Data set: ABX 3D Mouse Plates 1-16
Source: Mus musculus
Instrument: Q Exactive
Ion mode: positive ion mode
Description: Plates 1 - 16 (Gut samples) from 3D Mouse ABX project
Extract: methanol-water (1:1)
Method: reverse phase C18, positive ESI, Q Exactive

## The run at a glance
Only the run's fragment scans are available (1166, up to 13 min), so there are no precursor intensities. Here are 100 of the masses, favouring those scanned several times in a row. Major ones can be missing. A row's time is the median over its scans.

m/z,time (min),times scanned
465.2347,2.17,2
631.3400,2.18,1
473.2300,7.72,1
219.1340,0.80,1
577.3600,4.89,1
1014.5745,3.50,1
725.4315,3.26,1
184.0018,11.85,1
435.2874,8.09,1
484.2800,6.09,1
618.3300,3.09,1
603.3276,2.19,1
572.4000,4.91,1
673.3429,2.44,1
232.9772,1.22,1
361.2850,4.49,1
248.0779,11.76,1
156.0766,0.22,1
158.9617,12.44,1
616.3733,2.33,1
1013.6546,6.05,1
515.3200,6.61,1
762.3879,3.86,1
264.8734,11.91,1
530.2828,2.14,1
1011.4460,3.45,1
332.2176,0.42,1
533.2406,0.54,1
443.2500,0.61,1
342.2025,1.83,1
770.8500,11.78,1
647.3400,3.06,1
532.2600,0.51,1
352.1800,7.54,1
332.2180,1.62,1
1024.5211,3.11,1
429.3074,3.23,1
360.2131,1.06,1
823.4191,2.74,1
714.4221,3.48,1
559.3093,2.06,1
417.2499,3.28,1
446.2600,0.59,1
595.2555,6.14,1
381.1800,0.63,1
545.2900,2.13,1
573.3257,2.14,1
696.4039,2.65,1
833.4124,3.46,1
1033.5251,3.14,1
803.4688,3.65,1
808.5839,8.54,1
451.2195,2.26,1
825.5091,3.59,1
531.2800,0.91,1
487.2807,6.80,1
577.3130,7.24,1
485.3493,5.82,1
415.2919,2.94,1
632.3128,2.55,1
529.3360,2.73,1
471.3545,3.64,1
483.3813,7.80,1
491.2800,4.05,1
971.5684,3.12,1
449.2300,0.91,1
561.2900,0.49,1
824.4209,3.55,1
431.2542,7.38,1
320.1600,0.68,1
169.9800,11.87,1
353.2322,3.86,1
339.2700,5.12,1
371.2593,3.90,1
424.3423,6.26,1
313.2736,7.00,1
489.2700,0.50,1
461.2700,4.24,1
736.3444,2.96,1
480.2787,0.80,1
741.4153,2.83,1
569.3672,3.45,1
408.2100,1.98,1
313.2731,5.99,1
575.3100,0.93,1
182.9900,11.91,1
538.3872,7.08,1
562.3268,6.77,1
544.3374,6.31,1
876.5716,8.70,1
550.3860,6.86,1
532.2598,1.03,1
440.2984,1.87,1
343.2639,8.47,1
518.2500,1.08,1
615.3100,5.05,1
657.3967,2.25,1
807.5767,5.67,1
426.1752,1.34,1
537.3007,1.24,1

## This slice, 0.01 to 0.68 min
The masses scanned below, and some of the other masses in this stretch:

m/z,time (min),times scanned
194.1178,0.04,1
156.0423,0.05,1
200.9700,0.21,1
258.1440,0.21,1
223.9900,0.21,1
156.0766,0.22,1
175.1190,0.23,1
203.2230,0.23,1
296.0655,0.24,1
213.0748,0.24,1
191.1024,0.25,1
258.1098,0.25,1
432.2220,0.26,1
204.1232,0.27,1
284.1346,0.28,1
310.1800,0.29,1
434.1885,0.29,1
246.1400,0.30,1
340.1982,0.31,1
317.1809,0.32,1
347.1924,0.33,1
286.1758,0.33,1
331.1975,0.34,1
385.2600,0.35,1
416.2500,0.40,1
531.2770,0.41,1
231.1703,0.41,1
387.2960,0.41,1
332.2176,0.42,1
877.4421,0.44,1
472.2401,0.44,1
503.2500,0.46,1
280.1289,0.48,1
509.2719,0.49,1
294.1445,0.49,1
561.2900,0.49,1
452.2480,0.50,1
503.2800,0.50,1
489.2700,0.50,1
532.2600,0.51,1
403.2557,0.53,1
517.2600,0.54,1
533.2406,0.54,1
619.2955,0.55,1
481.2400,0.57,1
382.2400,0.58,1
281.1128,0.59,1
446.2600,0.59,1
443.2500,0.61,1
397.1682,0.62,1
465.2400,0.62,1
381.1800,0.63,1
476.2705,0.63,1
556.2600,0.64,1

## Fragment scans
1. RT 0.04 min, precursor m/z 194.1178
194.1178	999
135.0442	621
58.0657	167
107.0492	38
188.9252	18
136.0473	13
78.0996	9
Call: [M]+ of C11H16NO2; best candidate, uncertain: (4-carboxyphenyl)methyl-trimethylazanium, C[N+](C)(C)Cc1ccc(C(=O)O)cc1. Confidence 0.58.
Ranked candidates for C11H16NO2 [M]+:
  (4-carboxyphenyl)methyl-trimethylazanium, C[N+](C)(C)Cc1ccc(C(=O)O)cc1 (0.58)
  (3-carboxyphenyl)methyl-trimethylazanium, C[N+](C)(C)Cc1cccc(C(=O)O)c1 (0.06)
  other (0.36)
Fragment ions:
  58.0657: C3H8N+
  107.0492: C7H7O+ loss of C4H9NO
  135.0442: C8H7O2+ loss of C3H9N
  194.1178: C11H16NO2+ precursor

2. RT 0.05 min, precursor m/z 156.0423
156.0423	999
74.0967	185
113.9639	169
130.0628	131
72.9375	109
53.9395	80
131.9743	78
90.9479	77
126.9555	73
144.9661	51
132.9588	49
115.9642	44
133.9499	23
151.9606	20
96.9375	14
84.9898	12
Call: Reads as inorganic or metal-containing ion. This scan alone may not settle the call. Confidence 0.78.

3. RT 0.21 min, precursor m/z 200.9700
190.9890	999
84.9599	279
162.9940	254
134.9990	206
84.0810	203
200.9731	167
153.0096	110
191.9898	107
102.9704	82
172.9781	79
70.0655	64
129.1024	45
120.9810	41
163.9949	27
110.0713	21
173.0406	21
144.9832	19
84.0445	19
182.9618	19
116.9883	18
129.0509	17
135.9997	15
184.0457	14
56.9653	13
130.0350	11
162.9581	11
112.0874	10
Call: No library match. Formula: undetermined.

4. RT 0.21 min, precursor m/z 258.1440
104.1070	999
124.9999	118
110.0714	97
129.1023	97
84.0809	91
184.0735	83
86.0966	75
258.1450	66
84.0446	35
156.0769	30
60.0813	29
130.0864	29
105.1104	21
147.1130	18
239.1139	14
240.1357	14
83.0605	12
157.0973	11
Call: Ion formula probably C11H20N3O4+. Confidence 0.54.
Ranked candidates for C11H19N3O4 [M+H]+:
  PyroGlu-Lys, NCCCCC(NC(=O)C1CCC(=O)N1)C(=O)O (0.30)
  other (0.70)
Fragment ions:
  84.0809: C5H10N+
  86.0966: C5H12N+
  104.1070: C5H14NO+
  110.0714: C5H8N3+
  258.1450: C11H20N3O4+ precursor

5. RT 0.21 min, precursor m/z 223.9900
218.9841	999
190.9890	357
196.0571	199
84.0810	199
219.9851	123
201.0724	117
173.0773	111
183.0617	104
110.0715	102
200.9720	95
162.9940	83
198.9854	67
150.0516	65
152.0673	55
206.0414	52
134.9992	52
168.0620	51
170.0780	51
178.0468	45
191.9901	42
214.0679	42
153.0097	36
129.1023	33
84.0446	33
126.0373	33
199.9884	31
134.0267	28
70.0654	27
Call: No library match. Formula: undetermined.

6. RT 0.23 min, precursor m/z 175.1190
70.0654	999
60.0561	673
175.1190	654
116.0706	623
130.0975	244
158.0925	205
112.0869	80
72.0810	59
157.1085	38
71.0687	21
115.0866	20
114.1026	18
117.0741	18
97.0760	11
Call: C6H14N4O2, seen as [M+H]+. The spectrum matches Arginine, N=C(N)NCCCC(N)C(=O)O (MSI level 2).
Fragment ions:
  70.0654: C4H8N+
  72.0810: C4H10N+
  112.0869: C5H10N3+ loss of CH5NO2
  114.1026: C5H12N3+ loss of CH3NO2
  115.0866: C5H11N2O+ loss of CH4N2O
  116.0706: C5H10NO2+ loss of CH5N3
  130.0975: C5H12N3O+ loss of CH3NO
  157.1085: C6H13N4O+ loss of H2O
  158.0925: C6H12N3O2+ loss of NH3
  175.1190: C6H15N4O2+ precursor

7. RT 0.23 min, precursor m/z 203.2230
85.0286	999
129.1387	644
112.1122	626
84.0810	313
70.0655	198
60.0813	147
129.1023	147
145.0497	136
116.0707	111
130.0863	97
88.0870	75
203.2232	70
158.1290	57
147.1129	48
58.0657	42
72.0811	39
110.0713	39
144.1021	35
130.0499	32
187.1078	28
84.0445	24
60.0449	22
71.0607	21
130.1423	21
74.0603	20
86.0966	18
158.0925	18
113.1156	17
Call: Spermine, NCCCNCCCCNCCCN; C10H26N4, [M+H]+. No standard was run. Much of the strong signal is not assigned to this ion.

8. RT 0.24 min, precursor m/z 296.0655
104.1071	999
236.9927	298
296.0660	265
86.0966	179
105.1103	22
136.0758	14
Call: Likely Glycero-3-phosphocholine, C[N+](C)(C)CCOP(=O)([O-])OCC(O)CO (C8H20NO6P, [M+K]+). Confidence 0.87. Likely class: Glycerophospholipids.
Ranked candidates for C8H20NO6P [M+K]+:
  Glycero-3-phosphocholine, C[N+](C)(C)CCOP(=O)([O-])OCC(O)CO (0.87)
  other (0.13)
Fragment ions:
  86.0966: C5H12N+
  104.1071: C5H14NO+ choline
  236.9927: C5H11KO6P+ loss of C3H9N
  296.0660: C8H20KNO6P+ precursor

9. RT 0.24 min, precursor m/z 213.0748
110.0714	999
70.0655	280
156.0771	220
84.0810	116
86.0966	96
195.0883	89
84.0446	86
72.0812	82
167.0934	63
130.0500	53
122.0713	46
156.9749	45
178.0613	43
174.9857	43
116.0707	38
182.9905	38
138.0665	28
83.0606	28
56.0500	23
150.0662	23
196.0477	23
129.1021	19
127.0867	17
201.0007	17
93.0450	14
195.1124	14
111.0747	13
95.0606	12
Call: Comes out with scan 6, and together they fit one molecule, C6H14N4O2, as [M+H]+ there and [M+K]+ here. [M+K]+ of C6H14N4O2; a weak lead is Arginine, NC(N)=NCCCC(N)C(=O)O or something close to it. Confidence 0.58.
Ranked candidates for C6H14N4O2 [M+K]+:
  Arginine, NC(N)=NCCCC(N)C(=O)O (0.34)
  other (0.66)
Fragment ions:
  70.0655: C4H8N+
  72.0812: C4H10N+
  84.0446: C4H6NO+
  84.0810: C5H10N+
  86.0966: C5H12N+
  110.0714: C5H8N3+
  122.0713: C6H8N3+
  156.0771: C6H10N3O2+

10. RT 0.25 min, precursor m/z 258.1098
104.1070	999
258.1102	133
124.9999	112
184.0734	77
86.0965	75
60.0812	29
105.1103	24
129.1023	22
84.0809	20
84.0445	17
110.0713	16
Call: Comes out with scan 8, and the two masses fit one molecule, C8H20NO6P, as [M+K]+ there and [M+H]+ here. Neutral formula C8H20NO6P ([M+H]+); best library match Glycero-3-phosphocholine, SMILES C[N+](C)(C)CCOP(=O)([O-])OCC(O)CO.
Fragment ions:
  60.0812: C3H10N+
  86.0965: C5H12N+
  104.1070: C5H14NO+
  124.9999: C2H6O4P+
  184.0734: C5H15NO4P+ loss of C3H6O2
  258.1102: C8H21NO6P+ precursor

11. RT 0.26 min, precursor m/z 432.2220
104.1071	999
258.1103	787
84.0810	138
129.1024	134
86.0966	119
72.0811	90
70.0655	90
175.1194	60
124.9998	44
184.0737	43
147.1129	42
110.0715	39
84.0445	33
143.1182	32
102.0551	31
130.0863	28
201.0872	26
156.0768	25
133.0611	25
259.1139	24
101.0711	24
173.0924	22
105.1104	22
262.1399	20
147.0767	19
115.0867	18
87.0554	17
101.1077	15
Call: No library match. Formula: undetermined. Fragments with one fitting formula: 104.1071 C5H14NO+, 86.0966 C5H12N+, 84.0810 C5H10N+, 72.0811 C4H10N+, 70.0655 C4H8N+. Commonly read as 104.1071 (choline), though other structures fit.

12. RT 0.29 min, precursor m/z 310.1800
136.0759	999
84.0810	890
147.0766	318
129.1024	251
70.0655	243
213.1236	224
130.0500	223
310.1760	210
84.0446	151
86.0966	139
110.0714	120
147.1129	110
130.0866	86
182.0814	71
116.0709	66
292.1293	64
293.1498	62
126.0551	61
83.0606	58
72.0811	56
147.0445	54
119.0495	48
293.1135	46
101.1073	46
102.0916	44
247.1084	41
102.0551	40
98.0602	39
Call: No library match. Tentative formulas, best first: C12H28N3O4S+, score 0.62. The first would be C12H27N3O4S as [M+H]+. If C12H28N3O4S+: fragments: 213.1236 C10H17N2O3+, 147.1129 C6H15N2O2+, 147.0766 C5H11N2O3+, 147.0445 C9H7O2+, 136.0759 C8H10NO+, 130.0866 C6H12NO2+, 130.0500 C5H8NO3+, 126.0551 C6H8NO2+, 119.0495 C8H7O+, 116.0709 C5H10NO2+, 110.0714 C5H8N3+, 102.0916 C5H12NO+, 102.0551 C4H8NO2+, 101.1073 C5H13N2+, 86.0966 C5H12N+, 84.0810 C5H10N+, 84.0446 C4H6NO+, 83.0606 C4H7N2+, 72.0811 C4H10N+, 70.0655 C4H8N+.

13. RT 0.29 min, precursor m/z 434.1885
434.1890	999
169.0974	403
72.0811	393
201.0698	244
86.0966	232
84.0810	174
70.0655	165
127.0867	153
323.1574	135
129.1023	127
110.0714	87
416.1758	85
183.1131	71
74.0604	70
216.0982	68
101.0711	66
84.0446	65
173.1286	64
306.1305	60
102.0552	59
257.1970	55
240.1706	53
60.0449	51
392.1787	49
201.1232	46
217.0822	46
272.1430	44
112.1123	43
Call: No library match. Formula: undetermined. Precursor loses C2H2O to 392.1787. Fragments with one fitting formula: 173.1286 C8H17N2O2+, 169.0974 C8H13N2O2+, 127.0867 C6H11N2O+, 112.1123 C7H14N+, 110.0714 C5H8N3+, 102.0552 C4H8NO2+, 101.0711 C4H9N2O+, 86.0966 C5H12N+, 84.0810 C5H10N+, 84.0446 C4H6NO+, 74.0604 C3H8NO+, 72.0811 C4H10N+, 70.0655 C4H8N+, 60.0449 C2H6NO+. Commonly read as 110.0714 (histidine immonium), 86.0966 (leucine or isoleucine immonium), 84.0810 (lysine or pipecolate immonium), though other structures fit.

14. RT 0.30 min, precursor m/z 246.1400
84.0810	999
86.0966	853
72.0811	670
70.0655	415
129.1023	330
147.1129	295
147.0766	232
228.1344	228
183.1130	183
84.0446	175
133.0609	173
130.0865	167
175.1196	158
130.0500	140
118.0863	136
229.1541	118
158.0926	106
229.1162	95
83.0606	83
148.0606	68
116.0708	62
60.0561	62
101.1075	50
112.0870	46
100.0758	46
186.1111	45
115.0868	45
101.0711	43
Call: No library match. Formula: undetermined. Fragments with one fitting formula: 101.1075 C5H13N2+, 83.0606 C4H7N2+.

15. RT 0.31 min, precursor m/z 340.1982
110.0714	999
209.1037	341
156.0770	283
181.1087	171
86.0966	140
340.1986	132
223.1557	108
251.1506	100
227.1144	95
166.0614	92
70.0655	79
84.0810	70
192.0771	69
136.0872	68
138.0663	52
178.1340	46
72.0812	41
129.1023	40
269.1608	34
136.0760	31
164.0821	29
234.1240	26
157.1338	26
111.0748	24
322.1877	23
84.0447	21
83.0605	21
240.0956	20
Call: Likely formula C15H25N5O4 ([M+H]+, ion C15H26N5O4+). Confidence 0.96.
Ranked candidates for C15H25N5O4 [M+H]+:
  CCC(C)C(NC(=O)C(Cc1cnc[nH]1)NC(=O)C(C)N)C(=O)O (0.09)
  CC(C)CC(NC(=O)C(Cc1cnc[nH]1)NC(=O)C(C)N)C(=O)O (0.04)
  other (0.87)
Fragment ions:
  70.0655: C4H8N+
  72.0812: C4H10N+
  84.0810: C5H10N+
  86.0966: C5H12N+
  110.0714: C5H8N3+
  136.0872: C7H10N3+
  138.0663: C6H8N3O+
  156.0770: C6H10N3O2+
  166.0614: C7H8N3O2+
  178.1340: C10H16N3+
  181.1087: C8H13N4O+
  192.0771: C9H10N3O2+
  209.1037: C9H13N4O2+
  223.1557: C11H19N4O+
  227.1144: C9H15N4O3+
  251.1506: C12H19N4O2+ loss of C3H7NO2
  340.1986: C15H26N5O4+ precursor

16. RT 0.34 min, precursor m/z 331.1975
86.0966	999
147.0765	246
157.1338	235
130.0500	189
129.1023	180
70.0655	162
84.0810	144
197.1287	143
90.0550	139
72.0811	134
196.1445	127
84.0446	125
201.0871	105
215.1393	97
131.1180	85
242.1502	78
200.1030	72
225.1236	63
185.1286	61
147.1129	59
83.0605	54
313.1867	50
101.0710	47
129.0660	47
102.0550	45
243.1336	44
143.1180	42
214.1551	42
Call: [M+H]+ of C14H26N4O5; a weak lead is Ile-Ala-Gln, CCC(C)C(N)C(=O)NC(C)C(=O)NC(CCC(N)=O)C(=O)O or something close to it. Confidence 0.51.
Ranked candidates for C14H26N4O5 [M+H]+:
  Ile-Ala-Gln, CCC(C)C(N)C(=O)NC(C)C(=O)NC(CCC(N)=O)C(=O)O (0.38)
  other (0.62)
Fragment ions:
  70.0655: C4H8N+
  72.0811: C4H10N+
  83.0605: C4H7N2+
  84.0446: C4H6NO+
  84.0810: C5H10N+
  86.0966: C5H12N+
  90.0550: C3H8NO2+
  101.0710: C4H9N2O+
  102.0550: C4H8NO2+
  129.0660: C5H9N2O2+
  130.0500: C5H8NO3+
  131.1180: C6H15N2O+
  143.1180: C7H15N2O+
  147.0765: C5H11N2O3+
  147.1129: C6H15N2O2+
  157.1338: C8H17N2O+
  185.1286: C9H17N2O2+
  196.1445: C10H18N3O+
  197.1287: C10H17N2O2+
  200.1030: C8H14N3O3+
  201.0871: C8H13N2O4+
  214.1551: C10H20N3O2+
  215.1393: C10H19N2O3+
  225.1236: C11H17N2O3+
  242.1502: C11H20N3O3+ loss of C3H7NO2
  243.1336: C11H19N2O4+ loss of C3H8N2O
  313.1867: C14H25N4O4+ loss of H2O

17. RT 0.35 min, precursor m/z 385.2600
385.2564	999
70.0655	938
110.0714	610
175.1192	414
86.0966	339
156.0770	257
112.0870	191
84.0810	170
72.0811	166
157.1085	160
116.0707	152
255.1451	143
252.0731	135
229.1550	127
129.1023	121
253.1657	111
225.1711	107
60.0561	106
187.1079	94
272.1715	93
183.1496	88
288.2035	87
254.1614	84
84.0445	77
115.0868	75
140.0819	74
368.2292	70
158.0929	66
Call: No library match. Tentative formulas, best first: C22H33N4O2+, score 0.40. Fragments with one fitting formula: 158.0929 C6H12N3O2+, 157.1085 C6H13N4O+, 156.0770 C6H10N3O2+, 140.0819 C6H10N3O+, 116.0707 C5H10NO2+, 115.0868 C5H11N2O+, 112.0870 C5H10N3+, 110.0714 C5H8N3+, 86.0966 C5H12N+, 84.0810 C5H10N+, 84.0445 C4H6NO+, 72.0811 C4H10N+, 70.0655 C4H8N+. Commonly read as 110.0714 (histidine immonium), 86.0966 (leucine or isoleucine immonium), 84.0810 (lysine or pipecolate immonium), though other structures fit.

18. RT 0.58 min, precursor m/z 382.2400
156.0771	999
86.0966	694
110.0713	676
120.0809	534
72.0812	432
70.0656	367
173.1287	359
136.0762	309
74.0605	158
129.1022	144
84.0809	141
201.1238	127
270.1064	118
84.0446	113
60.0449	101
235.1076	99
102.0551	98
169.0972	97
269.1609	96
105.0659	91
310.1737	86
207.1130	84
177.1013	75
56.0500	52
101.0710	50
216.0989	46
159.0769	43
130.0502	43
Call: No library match. Formula: undetermined. Fragments with one fitting formula: 173.1287 C8H17N2O2+, 169.0972 C8H13N2O2+, 156.0771 C6H10N3O2+, 136.0762 C8H10NO+, 120.0809 C8H10N+, 110.0713 C5H8N3+, 105.0659 C3H9N2O2+, 102.0551 C4H8NO2+, 101.0710 C4H9N2O+, 86.0966 C5H12N+, 84.0809 C5H10N+, 84.0446 C4H6NO+, 74.0605 C3H8NO+, 72.0812 C4H10N+, 70.0656 C4H8N+, 60.0449 C2H6NO+, 56.0500 C3H6N+. Commonly read as 136.0762 (tyrosine immonium), 120.0809 (phenylalanine immonium), 110.0713 (histidine immonium), though other structures fit.

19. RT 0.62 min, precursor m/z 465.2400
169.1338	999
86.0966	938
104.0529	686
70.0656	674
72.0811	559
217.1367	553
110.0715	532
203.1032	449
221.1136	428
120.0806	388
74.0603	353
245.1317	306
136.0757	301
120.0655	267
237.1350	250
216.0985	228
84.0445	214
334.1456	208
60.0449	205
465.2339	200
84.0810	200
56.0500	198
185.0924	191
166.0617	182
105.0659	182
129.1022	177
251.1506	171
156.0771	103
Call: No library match. Formula: undetermined. Fragments with one fitting formula: 169.1338 C9H17N2O+, 156.0771 C6H10N3O2+, 136.0757 C8H10NO+, 120.0806 C8H10N+, 120.0655 C4H10NO3+, 110.0715 C5H8N3+, 105.0659 C3H9N2O2+, 86.0966 C5H12N+, 84.0810 C5H10N+, 84.0445 C4H6NO+, 74.0603 C3H8NO+, 72.0811 C4H10N+, 70.0656 C4H8N+, 60.0449 C2H6NO+, 56.0500 C3H6N+. Commonly read as 136.0757 (tyrosine immonium), 120.0806 (phenylalanine immonium), 110.0715 (histidine immonium), though other structures fit.

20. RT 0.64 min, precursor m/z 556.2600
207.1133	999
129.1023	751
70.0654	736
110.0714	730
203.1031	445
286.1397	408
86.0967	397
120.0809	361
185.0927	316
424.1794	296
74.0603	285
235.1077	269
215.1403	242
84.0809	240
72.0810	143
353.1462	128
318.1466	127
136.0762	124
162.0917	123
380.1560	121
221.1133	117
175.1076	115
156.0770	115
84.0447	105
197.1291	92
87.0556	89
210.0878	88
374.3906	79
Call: [M+H]+ of C24H37N5O10; a weak lead is CC(O)C(NC(=O)C(NC(=O)C(NC(=O)C(Cc1ccccc1)NC(=O)C(N)CO)C(C)O)C(C)O)C(=O)O or something close to it. Confidence 0.51.
Ranked candidates for C24H37N5O10 [M+H]+:
  CC(O)C(NC(=O)C(NC(=O)C(NC(=O)C(Cc1ccccc1)NC(=O)C(N)CO)C(C)O)C(C)O)C(=O)O (0.31)
  CC(NC(=O)C(N)Cc1ccc(O)cc1)C(=O)NC(C(=O)NC(C(=O)NC(C(=O)O)C(C)O)C(C)O)C(C)O (in silico) (0.04)
  other (0.65)
Fragment ions:
  70.0654: C4H8N+
  72.0810: C4H10N+
  74.0603: C3H8NO+
  84.0447: C4H6NO+
  84.0809: C5H10N+
  86.0967: C5H12N+
  87.0556: C3H7N2O+
  110.0714: C5H8N3+
  120.0809: C8H10N+
  136.0762: C8H10NO+
  156.0770: C6H10N3O2+
  162.0917: C10H12NO+
  175.1076: C7H15N2O3+
  185.0927: C8H13N2O3+
  197.1291: C10H17N2O2+
  203.1031: C8H15N2O4+
  207.1133: C11H15N2O2+
  210.0878: C9H12N3O3+
  215.1403: C10H19N2O3+
  221.1133: C8H17N2O5+
  235.1077: C12H15N2O3+
  286.1397: C12H20N3O5+
  424.1794: C15H28N4O10+•

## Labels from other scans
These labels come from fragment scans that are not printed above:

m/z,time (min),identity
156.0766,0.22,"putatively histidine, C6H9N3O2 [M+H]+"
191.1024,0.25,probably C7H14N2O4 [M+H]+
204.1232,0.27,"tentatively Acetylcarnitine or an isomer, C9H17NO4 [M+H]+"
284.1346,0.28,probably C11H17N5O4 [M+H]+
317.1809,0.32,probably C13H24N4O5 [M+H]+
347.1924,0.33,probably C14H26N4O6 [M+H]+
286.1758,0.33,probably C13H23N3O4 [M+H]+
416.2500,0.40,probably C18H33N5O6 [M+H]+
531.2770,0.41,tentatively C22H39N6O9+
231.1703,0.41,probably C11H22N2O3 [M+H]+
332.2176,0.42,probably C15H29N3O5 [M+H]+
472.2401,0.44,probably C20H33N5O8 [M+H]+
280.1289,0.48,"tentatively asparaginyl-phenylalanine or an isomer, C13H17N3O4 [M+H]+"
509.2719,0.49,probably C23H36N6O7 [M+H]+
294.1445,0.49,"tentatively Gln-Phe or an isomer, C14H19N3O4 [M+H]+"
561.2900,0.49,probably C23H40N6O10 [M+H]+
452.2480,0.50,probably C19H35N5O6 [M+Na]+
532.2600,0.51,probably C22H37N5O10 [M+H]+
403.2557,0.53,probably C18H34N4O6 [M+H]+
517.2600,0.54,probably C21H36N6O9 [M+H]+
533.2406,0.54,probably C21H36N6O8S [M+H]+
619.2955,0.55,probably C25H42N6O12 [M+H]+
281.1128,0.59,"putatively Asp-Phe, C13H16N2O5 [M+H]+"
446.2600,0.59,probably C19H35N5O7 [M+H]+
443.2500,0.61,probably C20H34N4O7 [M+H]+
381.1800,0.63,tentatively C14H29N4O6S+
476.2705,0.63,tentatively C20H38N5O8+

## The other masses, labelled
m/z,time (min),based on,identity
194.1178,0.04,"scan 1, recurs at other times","tentatively (4-carboxyphenyl)methyl-trimethylazanium, C11H16NO2 [M]+, usually a lab contaminant (perhaps background, or a peak's tail)"
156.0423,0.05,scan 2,probably an inorganic or metal-containing ion
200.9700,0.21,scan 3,unassigned
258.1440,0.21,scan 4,tentatively C11H20N3O4+
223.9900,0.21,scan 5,unassigned
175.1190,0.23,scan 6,"putatively Arginine, C6H14N4O2 [M+H]+"
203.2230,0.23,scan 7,"likely Spermine, C10H26N4 [M+H]+ (the spectrum may be mixed)"
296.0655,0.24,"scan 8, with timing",probably [M+K]+ of the molecule that gives 258.1098 (putatively Glycero-3-phosphocholine)
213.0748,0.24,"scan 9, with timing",probably [M+K]+ of the molecule that gives 175.1190 (putatively Arginine)
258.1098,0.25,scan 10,"putatively Glycero-3-phosphocholine, C8H20NO6P [M+H]+"
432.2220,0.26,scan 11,unassigned
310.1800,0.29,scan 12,unassigned
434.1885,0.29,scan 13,unassigned
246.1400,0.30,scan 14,unassigned
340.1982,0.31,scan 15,probably C15H25N5O4 [M+H]+
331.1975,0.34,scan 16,"tentatively Ile-Ala-Gln or an isomer, C14H26N4O5 [M+H]+"
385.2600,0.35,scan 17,unassigned
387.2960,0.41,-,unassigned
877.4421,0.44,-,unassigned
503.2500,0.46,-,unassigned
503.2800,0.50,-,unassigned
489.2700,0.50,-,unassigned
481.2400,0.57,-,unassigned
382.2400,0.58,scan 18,unassigned
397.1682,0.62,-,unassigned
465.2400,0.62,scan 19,unassigned
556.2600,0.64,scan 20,"tentatively CC(O)C(NC(=O)C(NC(=O)C(NC(=O)C(Cc1ccccc1)NC(=O)C(N)CO)C(C)O)C(C)O)C(=O)O or an isomer, C24H37N5O10 [M+H]+"

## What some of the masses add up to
- At 0.23 min, 2 masses probably come from one molecule, putatively Arginine (C6H14N4O2): 175.1190 [M+H]+ and 213.0748 [M+K]+.
- At 0.25 min, 2 masses probably come from one molecule, putatively Glycero-3-phosphocholine (C8H20NO6P): 258.1098 [M+H]+ and 296.0655 [M+K]+.